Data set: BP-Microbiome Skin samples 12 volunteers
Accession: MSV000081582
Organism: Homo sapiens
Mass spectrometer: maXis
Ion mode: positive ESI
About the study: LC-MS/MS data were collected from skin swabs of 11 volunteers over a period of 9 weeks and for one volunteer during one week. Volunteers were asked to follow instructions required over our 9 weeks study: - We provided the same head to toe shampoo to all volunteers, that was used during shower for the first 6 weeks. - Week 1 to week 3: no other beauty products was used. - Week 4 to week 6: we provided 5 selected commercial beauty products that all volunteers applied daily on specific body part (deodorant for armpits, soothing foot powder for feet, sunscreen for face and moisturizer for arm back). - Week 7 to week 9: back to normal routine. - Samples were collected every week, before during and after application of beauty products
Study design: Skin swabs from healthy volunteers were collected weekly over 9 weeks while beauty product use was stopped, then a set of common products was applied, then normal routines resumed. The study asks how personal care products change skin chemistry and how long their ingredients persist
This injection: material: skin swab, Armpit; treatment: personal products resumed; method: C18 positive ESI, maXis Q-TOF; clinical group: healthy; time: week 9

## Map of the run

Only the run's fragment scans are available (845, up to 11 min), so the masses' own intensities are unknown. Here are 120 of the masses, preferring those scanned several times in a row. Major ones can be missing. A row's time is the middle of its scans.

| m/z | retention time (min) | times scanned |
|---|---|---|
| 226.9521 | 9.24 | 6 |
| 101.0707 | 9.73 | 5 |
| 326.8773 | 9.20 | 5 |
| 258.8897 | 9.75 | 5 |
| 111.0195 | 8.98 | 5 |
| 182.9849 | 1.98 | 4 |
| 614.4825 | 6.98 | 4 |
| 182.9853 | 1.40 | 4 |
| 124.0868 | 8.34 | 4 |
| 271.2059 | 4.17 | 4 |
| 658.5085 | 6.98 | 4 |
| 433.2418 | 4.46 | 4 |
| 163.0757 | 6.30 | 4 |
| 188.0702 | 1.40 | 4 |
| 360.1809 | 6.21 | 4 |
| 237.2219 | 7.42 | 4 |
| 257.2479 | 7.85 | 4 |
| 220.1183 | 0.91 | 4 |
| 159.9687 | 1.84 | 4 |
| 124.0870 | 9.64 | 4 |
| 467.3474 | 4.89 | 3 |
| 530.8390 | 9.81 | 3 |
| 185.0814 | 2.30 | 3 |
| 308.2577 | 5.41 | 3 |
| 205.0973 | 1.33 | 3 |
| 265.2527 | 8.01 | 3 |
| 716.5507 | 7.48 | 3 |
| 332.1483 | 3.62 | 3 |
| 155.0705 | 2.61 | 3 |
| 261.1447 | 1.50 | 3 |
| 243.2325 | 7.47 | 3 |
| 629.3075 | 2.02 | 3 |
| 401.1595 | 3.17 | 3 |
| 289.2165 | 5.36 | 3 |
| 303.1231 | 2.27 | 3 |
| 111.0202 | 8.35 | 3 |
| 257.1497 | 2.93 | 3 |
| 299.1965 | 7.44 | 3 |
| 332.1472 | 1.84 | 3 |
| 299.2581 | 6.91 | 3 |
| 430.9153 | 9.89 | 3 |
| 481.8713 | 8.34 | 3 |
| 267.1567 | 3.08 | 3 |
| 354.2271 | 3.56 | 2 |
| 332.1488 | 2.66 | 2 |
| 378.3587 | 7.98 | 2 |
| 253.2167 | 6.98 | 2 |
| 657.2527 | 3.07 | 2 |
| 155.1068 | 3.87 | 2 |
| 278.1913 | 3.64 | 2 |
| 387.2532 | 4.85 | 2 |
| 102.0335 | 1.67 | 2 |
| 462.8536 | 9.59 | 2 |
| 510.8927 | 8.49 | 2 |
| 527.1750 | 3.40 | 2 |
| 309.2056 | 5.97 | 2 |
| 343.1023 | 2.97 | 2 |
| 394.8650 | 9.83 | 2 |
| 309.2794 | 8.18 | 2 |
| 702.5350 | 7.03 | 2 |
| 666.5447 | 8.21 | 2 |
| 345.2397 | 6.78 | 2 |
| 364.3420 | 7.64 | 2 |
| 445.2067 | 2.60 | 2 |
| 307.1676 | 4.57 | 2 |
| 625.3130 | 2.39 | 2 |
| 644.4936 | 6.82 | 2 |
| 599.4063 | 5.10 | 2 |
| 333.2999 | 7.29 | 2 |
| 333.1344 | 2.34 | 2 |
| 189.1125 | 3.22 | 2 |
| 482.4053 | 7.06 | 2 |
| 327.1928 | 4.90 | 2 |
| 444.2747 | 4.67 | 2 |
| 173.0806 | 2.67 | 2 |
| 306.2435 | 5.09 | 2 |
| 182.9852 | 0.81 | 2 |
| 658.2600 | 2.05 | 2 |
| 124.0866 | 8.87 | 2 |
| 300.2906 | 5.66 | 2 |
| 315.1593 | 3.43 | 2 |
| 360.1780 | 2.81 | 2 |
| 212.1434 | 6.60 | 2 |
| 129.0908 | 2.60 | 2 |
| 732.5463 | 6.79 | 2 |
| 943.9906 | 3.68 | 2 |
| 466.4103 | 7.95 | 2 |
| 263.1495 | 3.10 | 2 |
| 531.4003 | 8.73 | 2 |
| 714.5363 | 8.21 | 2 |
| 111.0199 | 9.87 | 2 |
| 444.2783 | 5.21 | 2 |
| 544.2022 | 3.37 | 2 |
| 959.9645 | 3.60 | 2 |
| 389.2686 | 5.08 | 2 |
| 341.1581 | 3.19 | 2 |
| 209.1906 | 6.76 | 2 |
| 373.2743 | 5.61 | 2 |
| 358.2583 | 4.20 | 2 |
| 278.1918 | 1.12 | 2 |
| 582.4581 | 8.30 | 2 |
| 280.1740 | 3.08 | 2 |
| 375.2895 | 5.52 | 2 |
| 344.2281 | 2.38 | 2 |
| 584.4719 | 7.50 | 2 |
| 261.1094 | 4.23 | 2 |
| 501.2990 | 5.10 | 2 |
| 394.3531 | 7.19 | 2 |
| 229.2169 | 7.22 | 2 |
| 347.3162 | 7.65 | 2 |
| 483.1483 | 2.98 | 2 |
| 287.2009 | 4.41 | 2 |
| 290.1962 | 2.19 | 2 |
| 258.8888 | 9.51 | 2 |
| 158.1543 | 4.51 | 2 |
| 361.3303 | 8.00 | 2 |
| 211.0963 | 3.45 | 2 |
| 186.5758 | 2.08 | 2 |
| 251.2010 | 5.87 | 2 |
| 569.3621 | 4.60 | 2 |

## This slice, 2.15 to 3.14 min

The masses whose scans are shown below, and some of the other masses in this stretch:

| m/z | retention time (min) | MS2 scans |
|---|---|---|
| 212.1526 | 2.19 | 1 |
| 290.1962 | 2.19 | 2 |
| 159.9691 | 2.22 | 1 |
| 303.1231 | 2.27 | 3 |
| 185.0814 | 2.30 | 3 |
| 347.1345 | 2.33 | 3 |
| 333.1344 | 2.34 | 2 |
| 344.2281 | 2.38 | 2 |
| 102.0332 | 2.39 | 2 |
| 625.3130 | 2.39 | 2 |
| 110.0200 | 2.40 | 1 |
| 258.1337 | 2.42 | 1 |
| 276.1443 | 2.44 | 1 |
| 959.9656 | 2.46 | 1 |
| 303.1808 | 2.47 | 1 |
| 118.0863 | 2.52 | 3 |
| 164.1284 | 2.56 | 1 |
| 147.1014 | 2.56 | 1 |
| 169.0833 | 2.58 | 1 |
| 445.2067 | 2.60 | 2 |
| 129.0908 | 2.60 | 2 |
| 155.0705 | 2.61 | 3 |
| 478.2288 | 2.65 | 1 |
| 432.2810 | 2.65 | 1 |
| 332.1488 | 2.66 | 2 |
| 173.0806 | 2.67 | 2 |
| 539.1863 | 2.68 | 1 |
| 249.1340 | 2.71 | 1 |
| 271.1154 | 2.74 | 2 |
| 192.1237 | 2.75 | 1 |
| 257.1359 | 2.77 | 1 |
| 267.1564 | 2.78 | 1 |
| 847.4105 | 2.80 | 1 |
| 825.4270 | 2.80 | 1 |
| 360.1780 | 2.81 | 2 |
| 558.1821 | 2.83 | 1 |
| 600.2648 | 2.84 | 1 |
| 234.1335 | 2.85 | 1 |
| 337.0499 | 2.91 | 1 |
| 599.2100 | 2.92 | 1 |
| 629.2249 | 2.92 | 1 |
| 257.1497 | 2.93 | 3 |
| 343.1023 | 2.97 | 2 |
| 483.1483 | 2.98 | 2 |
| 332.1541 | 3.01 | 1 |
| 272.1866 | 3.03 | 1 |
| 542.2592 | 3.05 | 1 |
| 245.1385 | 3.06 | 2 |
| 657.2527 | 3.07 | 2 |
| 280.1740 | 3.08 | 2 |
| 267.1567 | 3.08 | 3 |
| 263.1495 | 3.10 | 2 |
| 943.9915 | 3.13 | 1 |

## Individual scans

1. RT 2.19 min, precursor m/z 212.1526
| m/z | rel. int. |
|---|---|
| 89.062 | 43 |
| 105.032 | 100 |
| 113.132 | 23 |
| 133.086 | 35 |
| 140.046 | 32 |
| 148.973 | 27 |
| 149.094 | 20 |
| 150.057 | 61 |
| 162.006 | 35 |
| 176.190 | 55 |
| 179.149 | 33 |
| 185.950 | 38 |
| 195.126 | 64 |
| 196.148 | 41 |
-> Precursor loses NH3 to 195.126.

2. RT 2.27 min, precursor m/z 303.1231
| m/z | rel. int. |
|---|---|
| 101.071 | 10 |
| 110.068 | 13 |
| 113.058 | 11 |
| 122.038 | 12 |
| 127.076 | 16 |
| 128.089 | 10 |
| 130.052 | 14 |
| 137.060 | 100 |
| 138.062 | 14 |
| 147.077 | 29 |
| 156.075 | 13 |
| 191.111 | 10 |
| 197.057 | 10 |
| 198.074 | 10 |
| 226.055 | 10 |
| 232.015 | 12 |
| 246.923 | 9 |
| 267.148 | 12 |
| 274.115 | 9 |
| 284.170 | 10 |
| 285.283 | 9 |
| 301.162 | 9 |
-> Best ion formula, uncertain: C17H19O5+. Some main peaks are unassigned, so the spectrum may be mixed.

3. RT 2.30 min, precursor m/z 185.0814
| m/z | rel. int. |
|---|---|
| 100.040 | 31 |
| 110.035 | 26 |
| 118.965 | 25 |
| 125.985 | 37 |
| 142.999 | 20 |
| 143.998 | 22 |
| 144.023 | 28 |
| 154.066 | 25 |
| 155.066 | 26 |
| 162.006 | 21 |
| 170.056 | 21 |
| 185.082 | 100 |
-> Best ion formula, uncertain: C9H13O4+. This scan alone may not settle the call. Some main peaks are unassigned, so the spectrum may be mixed.

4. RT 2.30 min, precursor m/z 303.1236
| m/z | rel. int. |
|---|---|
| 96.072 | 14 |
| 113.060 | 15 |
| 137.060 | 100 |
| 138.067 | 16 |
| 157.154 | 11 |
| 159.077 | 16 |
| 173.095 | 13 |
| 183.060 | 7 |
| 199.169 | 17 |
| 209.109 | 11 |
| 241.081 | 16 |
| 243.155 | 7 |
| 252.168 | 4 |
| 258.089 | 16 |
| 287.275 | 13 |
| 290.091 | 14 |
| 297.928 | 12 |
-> Best ion formula, uncertain: C17H19O5+. This scan alone may not settle the call.
Peak formulas, by exact mass:
  m/z 173.095 C12H13O+
  m/z 137.060 C8H9O2+
  m/z 113.060 C6H9O2+

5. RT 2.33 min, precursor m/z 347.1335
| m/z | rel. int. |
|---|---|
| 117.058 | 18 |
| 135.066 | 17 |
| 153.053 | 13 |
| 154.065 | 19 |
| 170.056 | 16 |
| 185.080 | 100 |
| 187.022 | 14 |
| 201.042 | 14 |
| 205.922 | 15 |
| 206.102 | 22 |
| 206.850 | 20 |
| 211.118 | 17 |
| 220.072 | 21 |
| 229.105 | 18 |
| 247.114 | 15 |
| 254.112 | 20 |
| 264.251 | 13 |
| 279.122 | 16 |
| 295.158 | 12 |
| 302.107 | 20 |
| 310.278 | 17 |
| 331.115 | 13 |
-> Best ion formula, uncertain: C15H23O9+.

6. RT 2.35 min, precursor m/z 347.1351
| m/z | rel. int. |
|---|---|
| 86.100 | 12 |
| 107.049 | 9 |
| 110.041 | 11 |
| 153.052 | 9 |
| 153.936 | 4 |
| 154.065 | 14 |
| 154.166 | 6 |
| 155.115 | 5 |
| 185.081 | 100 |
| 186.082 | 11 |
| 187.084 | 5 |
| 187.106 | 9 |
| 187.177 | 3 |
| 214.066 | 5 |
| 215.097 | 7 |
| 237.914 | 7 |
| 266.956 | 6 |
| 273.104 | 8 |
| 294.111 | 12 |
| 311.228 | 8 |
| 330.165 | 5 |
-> Best ion formula, uncertain: C15H23O9+.
Peak formulas, by exact mass:
  m/z 185.081 C9H13O4+
  m/z 107.049 C7H7O+
Ranked candidates for C15H22O9 [M+H]+:
  COc1cc(COC2OC(CO)C(O)C(O)C2O)cc(OC)c1O: 17%
  none of these: 83%

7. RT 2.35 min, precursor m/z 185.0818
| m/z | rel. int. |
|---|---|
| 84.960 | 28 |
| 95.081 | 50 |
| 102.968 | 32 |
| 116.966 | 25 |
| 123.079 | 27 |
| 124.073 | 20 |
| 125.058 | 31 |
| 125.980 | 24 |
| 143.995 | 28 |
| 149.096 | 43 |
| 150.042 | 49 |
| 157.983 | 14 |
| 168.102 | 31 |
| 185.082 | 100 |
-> Best ion formula, uncertain: C9H13O4+. This scan alone may not settle the call. Some main peaks are unassigned, so the spectrum may be mixed.

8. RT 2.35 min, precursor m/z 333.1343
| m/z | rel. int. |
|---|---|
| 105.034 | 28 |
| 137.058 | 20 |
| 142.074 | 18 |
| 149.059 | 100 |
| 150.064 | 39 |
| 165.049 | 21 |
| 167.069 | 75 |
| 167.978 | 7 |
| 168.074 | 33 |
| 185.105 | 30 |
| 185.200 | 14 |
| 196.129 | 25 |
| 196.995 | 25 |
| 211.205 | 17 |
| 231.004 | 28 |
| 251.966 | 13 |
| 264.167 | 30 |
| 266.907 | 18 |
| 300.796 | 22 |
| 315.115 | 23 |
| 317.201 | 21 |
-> Best ion formula, uncertain: C18H21O6+. This scan alone may not settle the call. Some main peaks are unassigned, so the spectrum may be mixed.

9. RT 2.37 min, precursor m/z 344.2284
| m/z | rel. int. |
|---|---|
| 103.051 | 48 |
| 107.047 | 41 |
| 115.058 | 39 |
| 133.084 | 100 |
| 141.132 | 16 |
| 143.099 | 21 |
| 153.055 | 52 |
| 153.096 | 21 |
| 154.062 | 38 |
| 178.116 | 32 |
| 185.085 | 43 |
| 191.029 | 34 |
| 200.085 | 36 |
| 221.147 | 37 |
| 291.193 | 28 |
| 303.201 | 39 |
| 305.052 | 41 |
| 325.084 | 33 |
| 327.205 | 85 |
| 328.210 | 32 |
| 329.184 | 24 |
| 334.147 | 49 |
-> The ion is C14H34NO8+. This scan alone may not settle the call. Some main peaks are unassigned, so the spectrum may be mixed.

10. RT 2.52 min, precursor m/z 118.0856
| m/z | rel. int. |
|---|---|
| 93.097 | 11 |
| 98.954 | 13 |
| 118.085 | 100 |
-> The ion is C5H12NO2+. This scan alone may not settle the call.

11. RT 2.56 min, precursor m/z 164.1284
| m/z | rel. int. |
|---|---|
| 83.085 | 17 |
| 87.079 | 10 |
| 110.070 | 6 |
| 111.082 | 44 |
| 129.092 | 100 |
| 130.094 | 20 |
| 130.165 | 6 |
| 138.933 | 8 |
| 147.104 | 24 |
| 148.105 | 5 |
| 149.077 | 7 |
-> The ion is C7H18NO3+. Another ion of the same compound would help confirm this.
Peak formulas, by exact mass:
  m/z 129.092 C7H13O2+ (H2O + NH3 lost)
  m/z 87.079 C5H11O+ (C2H7NO2 lost)
  m/z 83.085 C6H11+

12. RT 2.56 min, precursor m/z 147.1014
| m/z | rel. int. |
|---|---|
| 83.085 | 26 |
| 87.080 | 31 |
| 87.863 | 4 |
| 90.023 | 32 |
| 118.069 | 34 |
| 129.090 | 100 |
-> Likely formula C7H14O3 ([M+H]+, ion C7H15O3+).
Peak formulas, by exact mass:
  m/z 129.090 C7H13O2+ (H2O lost)
  m/z 87.080 C5H11O+ (C2H4O2 lost)
  m/z 83.085 C6H11+ (CH2O2 + H2O lost)

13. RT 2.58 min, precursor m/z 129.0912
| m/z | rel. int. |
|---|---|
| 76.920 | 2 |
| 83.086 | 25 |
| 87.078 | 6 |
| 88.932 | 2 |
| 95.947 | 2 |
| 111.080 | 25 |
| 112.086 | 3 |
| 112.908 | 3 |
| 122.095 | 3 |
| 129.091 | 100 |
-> Appears at about the same time as scan 12, and the two masses fit one molecule, C7H14O3, as [M+H]+ there and [M+H-H2O]+ here. That would make the ion C7H13O2+.
Peak formulas, by exact mass:
  m/z 129.091 C7H13O2+ (precursor)
  m/z 111.080 C7H11O+ (H2O lost)
  m/z 83.086 C6H11+ (CH2O2 lost)
Ranked candidates for C7H12O2 [M+H]+:
  CC1CCC(=O)OC1C: 13%
  5-propyloxolan-2-one, CCCC1CCC(=O)O1: 5%
  none of these: 82%

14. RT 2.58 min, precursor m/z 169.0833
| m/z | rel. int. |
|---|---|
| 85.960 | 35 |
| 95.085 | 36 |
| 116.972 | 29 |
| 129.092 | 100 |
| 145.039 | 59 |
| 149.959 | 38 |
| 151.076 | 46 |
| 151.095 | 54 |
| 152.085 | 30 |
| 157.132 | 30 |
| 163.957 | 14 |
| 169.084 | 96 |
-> Comes out with scan 12, and the two masses fit one molecule, C7H14O3, as [M+H]+ there and [M+Na]+ here. So this ion is probably C7H14NaO3+.

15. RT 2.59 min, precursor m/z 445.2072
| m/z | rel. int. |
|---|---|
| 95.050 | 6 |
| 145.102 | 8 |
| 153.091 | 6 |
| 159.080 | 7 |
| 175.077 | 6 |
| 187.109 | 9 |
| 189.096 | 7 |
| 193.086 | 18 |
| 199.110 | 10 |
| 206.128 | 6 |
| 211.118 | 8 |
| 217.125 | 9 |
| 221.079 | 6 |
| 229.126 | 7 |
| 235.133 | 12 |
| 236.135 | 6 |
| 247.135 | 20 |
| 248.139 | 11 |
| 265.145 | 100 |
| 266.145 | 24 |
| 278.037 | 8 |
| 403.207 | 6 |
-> [M+H]+ of C21H32O10; a weak lead is dihydrophaseic acid 4-O-glucoside, CC(C=CC1(O)C2(C)COC1(C)CC(OC1OC(CO)C(O)C(O)C1O)C2)=CC(=O)O or something close to it. Class: Prenol lipids.
Peak formulas, by exact mass:
  m/z 265.145 C15H21O4+
  m/z 235.133 C14H19O3+
  m/z 221.079 C12H13O4+
  m/z 211.118 C8H19O6+
  m/z 199.110 C14H15O+
  m/z 193.086 C11H13O3+
  m/z 159.080 C11H11O+
  m/z 153.091 C9H13O2+
  m/z 145.102 C11H13+
  m/z 95.050 C6H7O+

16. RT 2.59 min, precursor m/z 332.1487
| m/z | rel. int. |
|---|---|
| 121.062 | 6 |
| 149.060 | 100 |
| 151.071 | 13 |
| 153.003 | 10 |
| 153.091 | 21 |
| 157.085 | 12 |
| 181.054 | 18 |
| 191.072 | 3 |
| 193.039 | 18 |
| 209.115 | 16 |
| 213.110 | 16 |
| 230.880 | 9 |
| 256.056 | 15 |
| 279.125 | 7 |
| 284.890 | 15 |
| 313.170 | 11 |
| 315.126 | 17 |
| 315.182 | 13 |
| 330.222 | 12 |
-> Best ion formula, uncertain: C18H22NO5+. This scan alone may not settle the call.
Peak formulas, by exact mass:
  m/z 209.115 C12H17O3+
  m/z 157.085 C8H13O3+
  m/z 153.091 C9H13O2+
  m/z 149.060 C9H9O2+

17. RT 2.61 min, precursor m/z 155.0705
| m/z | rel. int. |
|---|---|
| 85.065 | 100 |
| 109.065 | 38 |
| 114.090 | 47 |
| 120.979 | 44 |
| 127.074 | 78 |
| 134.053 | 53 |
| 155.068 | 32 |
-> The ion is C8H11O3+.
Peak formulas, by exact mass:
  m/z 127.074 C7H11O2+ (CO lost)
  m/z 109.065 C7H9O+ (CH2O2 lost)
  m/z 85.065 C5H9O+ (C3H2O2 lost)
Ranked candidates for C8H10O3 [M+H]+:
  3-acetylhex-3-ene-2,5-dione, CC(=O)C=C(C(C)=O)C(C)=O: 10%
  3-but-1-enyloxolane-2,5-dione, CCC=CC1CC(=O)OC1=O: 8%
  4-acetyl-5-oxohex-3-enal, CC(=O)C(=CCC=O)C(C)=O: 6%
  3-but-1-en-2-yloxolane-2,5-dione, C=C(CC)C1CC(=O)OC1=O: 4%
  none of these: 72%

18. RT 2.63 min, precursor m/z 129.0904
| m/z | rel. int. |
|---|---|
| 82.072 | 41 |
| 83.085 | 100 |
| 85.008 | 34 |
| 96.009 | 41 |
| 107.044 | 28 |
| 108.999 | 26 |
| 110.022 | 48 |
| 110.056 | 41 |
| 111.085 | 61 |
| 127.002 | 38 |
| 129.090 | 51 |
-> Elutes with scan 12, and the two masses fit one molecule, C7H14O3, as [M+H]+ there and [M+H-H2O]+ here. The ion is then C7H13O2+.

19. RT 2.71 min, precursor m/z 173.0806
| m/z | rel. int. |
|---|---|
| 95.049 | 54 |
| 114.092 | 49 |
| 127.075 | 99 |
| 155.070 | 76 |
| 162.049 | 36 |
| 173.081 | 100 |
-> Likely formula C8H12O4 ([M+H]+, ion C8H13O4+).
Peak formulas, by exact mass:
  m/z 173.081 C8H13O4+ (precursor)
  m/z 155.070 C8H11O3+ (H2O lost)
  m/z 127.075 C7H11O2+ (CH2O2 lost)
  m/z 95.049 C6H7O+ (C2H6O3 lost)

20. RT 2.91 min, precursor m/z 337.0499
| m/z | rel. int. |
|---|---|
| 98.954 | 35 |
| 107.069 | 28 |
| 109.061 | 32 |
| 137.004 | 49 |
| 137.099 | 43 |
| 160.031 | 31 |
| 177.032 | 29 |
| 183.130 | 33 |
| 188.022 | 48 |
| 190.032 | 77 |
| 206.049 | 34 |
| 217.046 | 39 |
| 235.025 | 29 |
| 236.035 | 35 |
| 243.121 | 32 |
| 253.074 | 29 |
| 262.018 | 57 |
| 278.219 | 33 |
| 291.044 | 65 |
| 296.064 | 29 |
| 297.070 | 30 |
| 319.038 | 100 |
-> Ranked ion formulas (unconfirmed): C14H13N2O6S+, score 0.56. If right, neutral C14H12N2O6S, [M+H]+. Under C14H13N2O6S+: assigned ions: 319.038 C14H11N2O5S+, 291.044 C13H11N2O4S+, 262.018 C12H8NO4S+, 217.046 C7H9N2O6+, 190.032 C10H8NOS+, 137.004 C7H5OS+. Precursor loses H2O to 319.038, CH2O2 to 291.044, C2H5NO2 to 262.018.

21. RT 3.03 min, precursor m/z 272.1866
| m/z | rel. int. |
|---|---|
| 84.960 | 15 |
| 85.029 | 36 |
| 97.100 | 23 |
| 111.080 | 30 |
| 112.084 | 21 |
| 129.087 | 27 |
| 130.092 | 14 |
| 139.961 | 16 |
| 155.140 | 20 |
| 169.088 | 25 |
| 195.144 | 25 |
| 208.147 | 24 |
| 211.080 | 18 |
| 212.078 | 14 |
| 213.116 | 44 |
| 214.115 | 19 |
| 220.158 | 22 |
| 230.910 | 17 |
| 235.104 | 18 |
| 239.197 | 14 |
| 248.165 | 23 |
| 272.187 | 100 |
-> Best ion formula, uncertain: C14H26NO4+. This scan alone may not settle the call. Some main peaks are unassigned, so the spectrum may be mixed.

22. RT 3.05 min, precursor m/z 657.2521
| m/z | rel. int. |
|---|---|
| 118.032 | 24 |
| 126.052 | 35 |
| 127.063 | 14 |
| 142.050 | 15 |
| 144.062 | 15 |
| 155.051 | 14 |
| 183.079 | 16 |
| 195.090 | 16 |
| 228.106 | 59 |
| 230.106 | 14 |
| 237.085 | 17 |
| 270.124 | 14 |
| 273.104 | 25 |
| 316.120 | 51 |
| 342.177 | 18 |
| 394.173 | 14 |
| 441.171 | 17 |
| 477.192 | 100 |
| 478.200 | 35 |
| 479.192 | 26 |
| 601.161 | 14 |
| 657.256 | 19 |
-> Precursor loses C6H12O6 to 477.192. By mass alone: 142.050 C6H8NO3+.

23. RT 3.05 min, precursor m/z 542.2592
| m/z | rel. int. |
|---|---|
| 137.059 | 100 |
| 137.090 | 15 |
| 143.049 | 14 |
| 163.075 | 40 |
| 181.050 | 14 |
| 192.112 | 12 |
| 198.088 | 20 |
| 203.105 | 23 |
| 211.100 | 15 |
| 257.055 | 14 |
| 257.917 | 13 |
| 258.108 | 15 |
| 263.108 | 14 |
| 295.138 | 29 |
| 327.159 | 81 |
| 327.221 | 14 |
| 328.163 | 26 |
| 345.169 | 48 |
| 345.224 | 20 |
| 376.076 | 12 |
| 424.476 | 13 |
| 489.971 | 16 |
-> Likely formula C26H36O11 ([M+NH4]+, ion C26H40NO11+).
Peak formulas, by exact mass:
  m/z 345.224 C25H29O+
  m/z 345.169 C20H25O5+
  m/z 295.138 C12H23O8+
  m/z 263.108 C18H15O2+
  m/z 203.105 C13H15O2+
  m/z 181.050 C9H9O4+
  m/z 163.075 C10H11O2+
  m/z 143.049 C10H7O+
  m/z 137.059 C8H9O2+
Ranked candidates for C26H36O11 [M+NH4]+:
  Secoisolariciresinol monoglucoside, COc1cc(CC(CO)C(COC2OC(CO)C(O)C(O)C2O)Cc2ccc(O)c(OC)c2)ccc1O: 38%
  COc1cc(CC(CO)C(CO)Cc2ccc(OC3OC(CO)C(O)C(O)C3O)c(OC)c2)ccc1O: 7%
  none of these: 55%

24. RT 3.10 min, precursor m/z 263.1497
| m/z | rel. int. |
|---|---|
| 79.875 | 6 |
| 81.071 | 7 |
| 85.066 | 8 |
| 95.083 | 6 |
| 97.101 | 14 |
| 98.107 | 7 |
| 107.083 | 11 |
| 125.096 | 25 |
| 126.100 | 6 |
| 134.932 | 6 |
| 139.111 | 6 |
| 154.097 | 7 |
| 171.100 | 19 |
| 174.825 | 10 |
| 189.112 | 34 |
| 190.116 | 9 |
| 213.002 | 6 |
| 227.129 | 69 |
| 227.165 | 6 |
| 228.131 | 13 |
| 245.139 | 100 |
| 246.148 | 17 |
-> Likely formula C12H22O6 ([M+H]+, ion C12H23O6+). Class: Hydroxy acids and derivatives.
Peak formulas, by exact mass:
  m/z 245.139 C12H21O5+ (H2O lost)
  m/z 227.129 C12H19O4+ (2 H2O lost)
  m/z 189.112 C9H17O4+ (C3H6O2 lost)
  m/z 171.100 C9H15O3+ (C3H8O3 lost)
  m/z 139.111 C9H15O+
  m/z 125.096 C8H13O+
  m/z 97.101 C7H13+

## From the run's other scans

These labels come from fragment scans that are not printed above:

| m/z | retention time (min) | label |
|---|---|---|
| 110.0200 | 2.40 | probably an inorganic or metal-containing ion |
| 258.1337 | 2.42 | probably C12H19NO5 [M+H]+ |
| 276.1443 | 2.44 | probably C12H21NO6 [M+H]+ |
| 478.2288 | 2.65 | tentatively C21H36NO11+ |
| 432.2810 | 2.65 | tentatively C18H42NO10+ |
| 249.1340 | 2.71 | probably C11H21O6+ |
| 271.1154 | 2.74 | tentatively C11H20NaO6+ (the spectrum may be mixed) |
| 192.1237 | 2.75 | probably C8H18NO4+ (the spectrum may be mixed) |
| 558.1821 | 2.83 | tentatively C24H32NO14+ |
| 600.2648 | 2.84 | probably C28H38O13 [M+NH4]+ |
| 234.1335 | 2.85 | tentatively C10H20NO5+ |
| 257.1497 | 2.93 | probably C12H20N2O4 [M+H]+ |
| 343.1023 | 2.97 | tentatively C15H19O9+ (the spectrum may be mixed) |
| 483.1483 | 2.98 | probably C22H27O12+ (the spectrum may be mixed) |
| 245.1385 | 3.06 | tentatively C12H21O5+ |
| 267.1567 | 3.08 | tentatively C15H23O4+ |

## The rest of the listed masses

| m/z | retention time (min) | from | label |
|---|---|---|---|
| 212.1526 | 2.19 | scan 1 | no label |
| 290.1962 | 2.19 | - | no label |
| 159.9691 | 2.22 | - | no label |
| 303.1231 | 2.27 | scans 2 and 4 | tentatively C17H19O5+ (the spectrum may be mixed) |
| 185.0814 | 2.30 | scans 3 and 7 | tentatively C9H13O4+ (the spectrum may be mixed) |
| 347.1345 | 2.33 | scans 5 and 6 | tentatively C15H23O9+ |
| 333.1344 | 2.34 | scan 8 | tentatively C18H21O6+ (the spectrum may be mixed) |
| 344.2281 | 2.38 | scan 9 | probably C14H34NO8+ (the spectrum may be mixed) |
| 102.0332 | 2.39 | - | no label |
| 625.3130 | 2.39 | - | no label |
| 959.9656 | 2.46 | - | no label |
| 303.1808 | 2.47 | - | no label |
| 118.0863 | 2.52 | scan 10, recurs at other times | probably C5H12NO2+ (perhaps background, or a peak's tail) |
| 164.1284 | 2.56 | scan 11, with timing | probably [M+NH4]+ of the molecule that gives 147.1014 (C7H14O3) |
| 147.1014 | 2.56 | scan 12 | probably C7H14O3 [M+H]+ |
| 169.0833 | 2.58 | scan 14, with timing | probably [M+Na]+ of the molecule that gives 147.1014 (C7H14O3) |
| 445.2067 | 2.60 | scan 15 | tentatively dihydrophaseic acid 4-O-glucoside or an isomer, C21H32O10 [M+H]+ |
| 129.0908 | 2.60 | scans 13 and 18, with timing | probably [M+H-H2O]+ of the molecule that gives 147.1014 (C7H14O3) |
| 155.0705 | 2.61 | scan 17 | C8H11O3+ |
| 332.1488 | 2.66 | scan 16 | tentatively C18H22NO5+ |
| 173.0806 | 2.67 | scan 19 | probably C8H12O4 [M+H]+ |
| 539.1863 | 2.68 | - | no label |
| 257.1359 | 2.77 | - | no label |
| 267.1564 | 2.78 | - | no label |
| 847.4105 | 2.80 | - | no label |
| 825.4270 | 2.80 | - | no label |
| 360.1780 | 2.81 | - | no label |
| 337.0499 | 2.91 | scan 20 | no label |
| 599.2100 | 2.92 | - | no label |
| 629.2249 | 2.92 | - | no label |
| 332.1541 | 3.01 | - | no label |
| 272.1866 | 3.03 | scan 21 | tentatively C14H26NO4+ (the spectrum may be mixed) |
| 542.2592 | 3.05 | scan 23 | probably C26H36O11 [M+NH4]+ |
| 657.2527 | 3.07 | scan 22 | no label |
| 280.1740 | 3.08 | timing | probably [M+NH4]+ of the molecule that gives 263.1495 (C12H22O6) |
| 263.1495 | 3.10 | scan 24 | probably C12H22O6 [M+H]+ |
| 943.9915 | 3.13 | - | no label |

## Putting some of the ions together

- At 2.56 min, 4 masses probably come from one molecule, C7H14O3: 147.1014 [M+H]+, 169.0833 [M+Na]+, 164.1284 [M+NH4]+ and 129.0908 [M+H-H2O]+.
- At 3.10 min, 2 masses probably come from one molecule, C12H22O6: 263.1495 [M+H]+ and 280.1740 [M+NH4]+.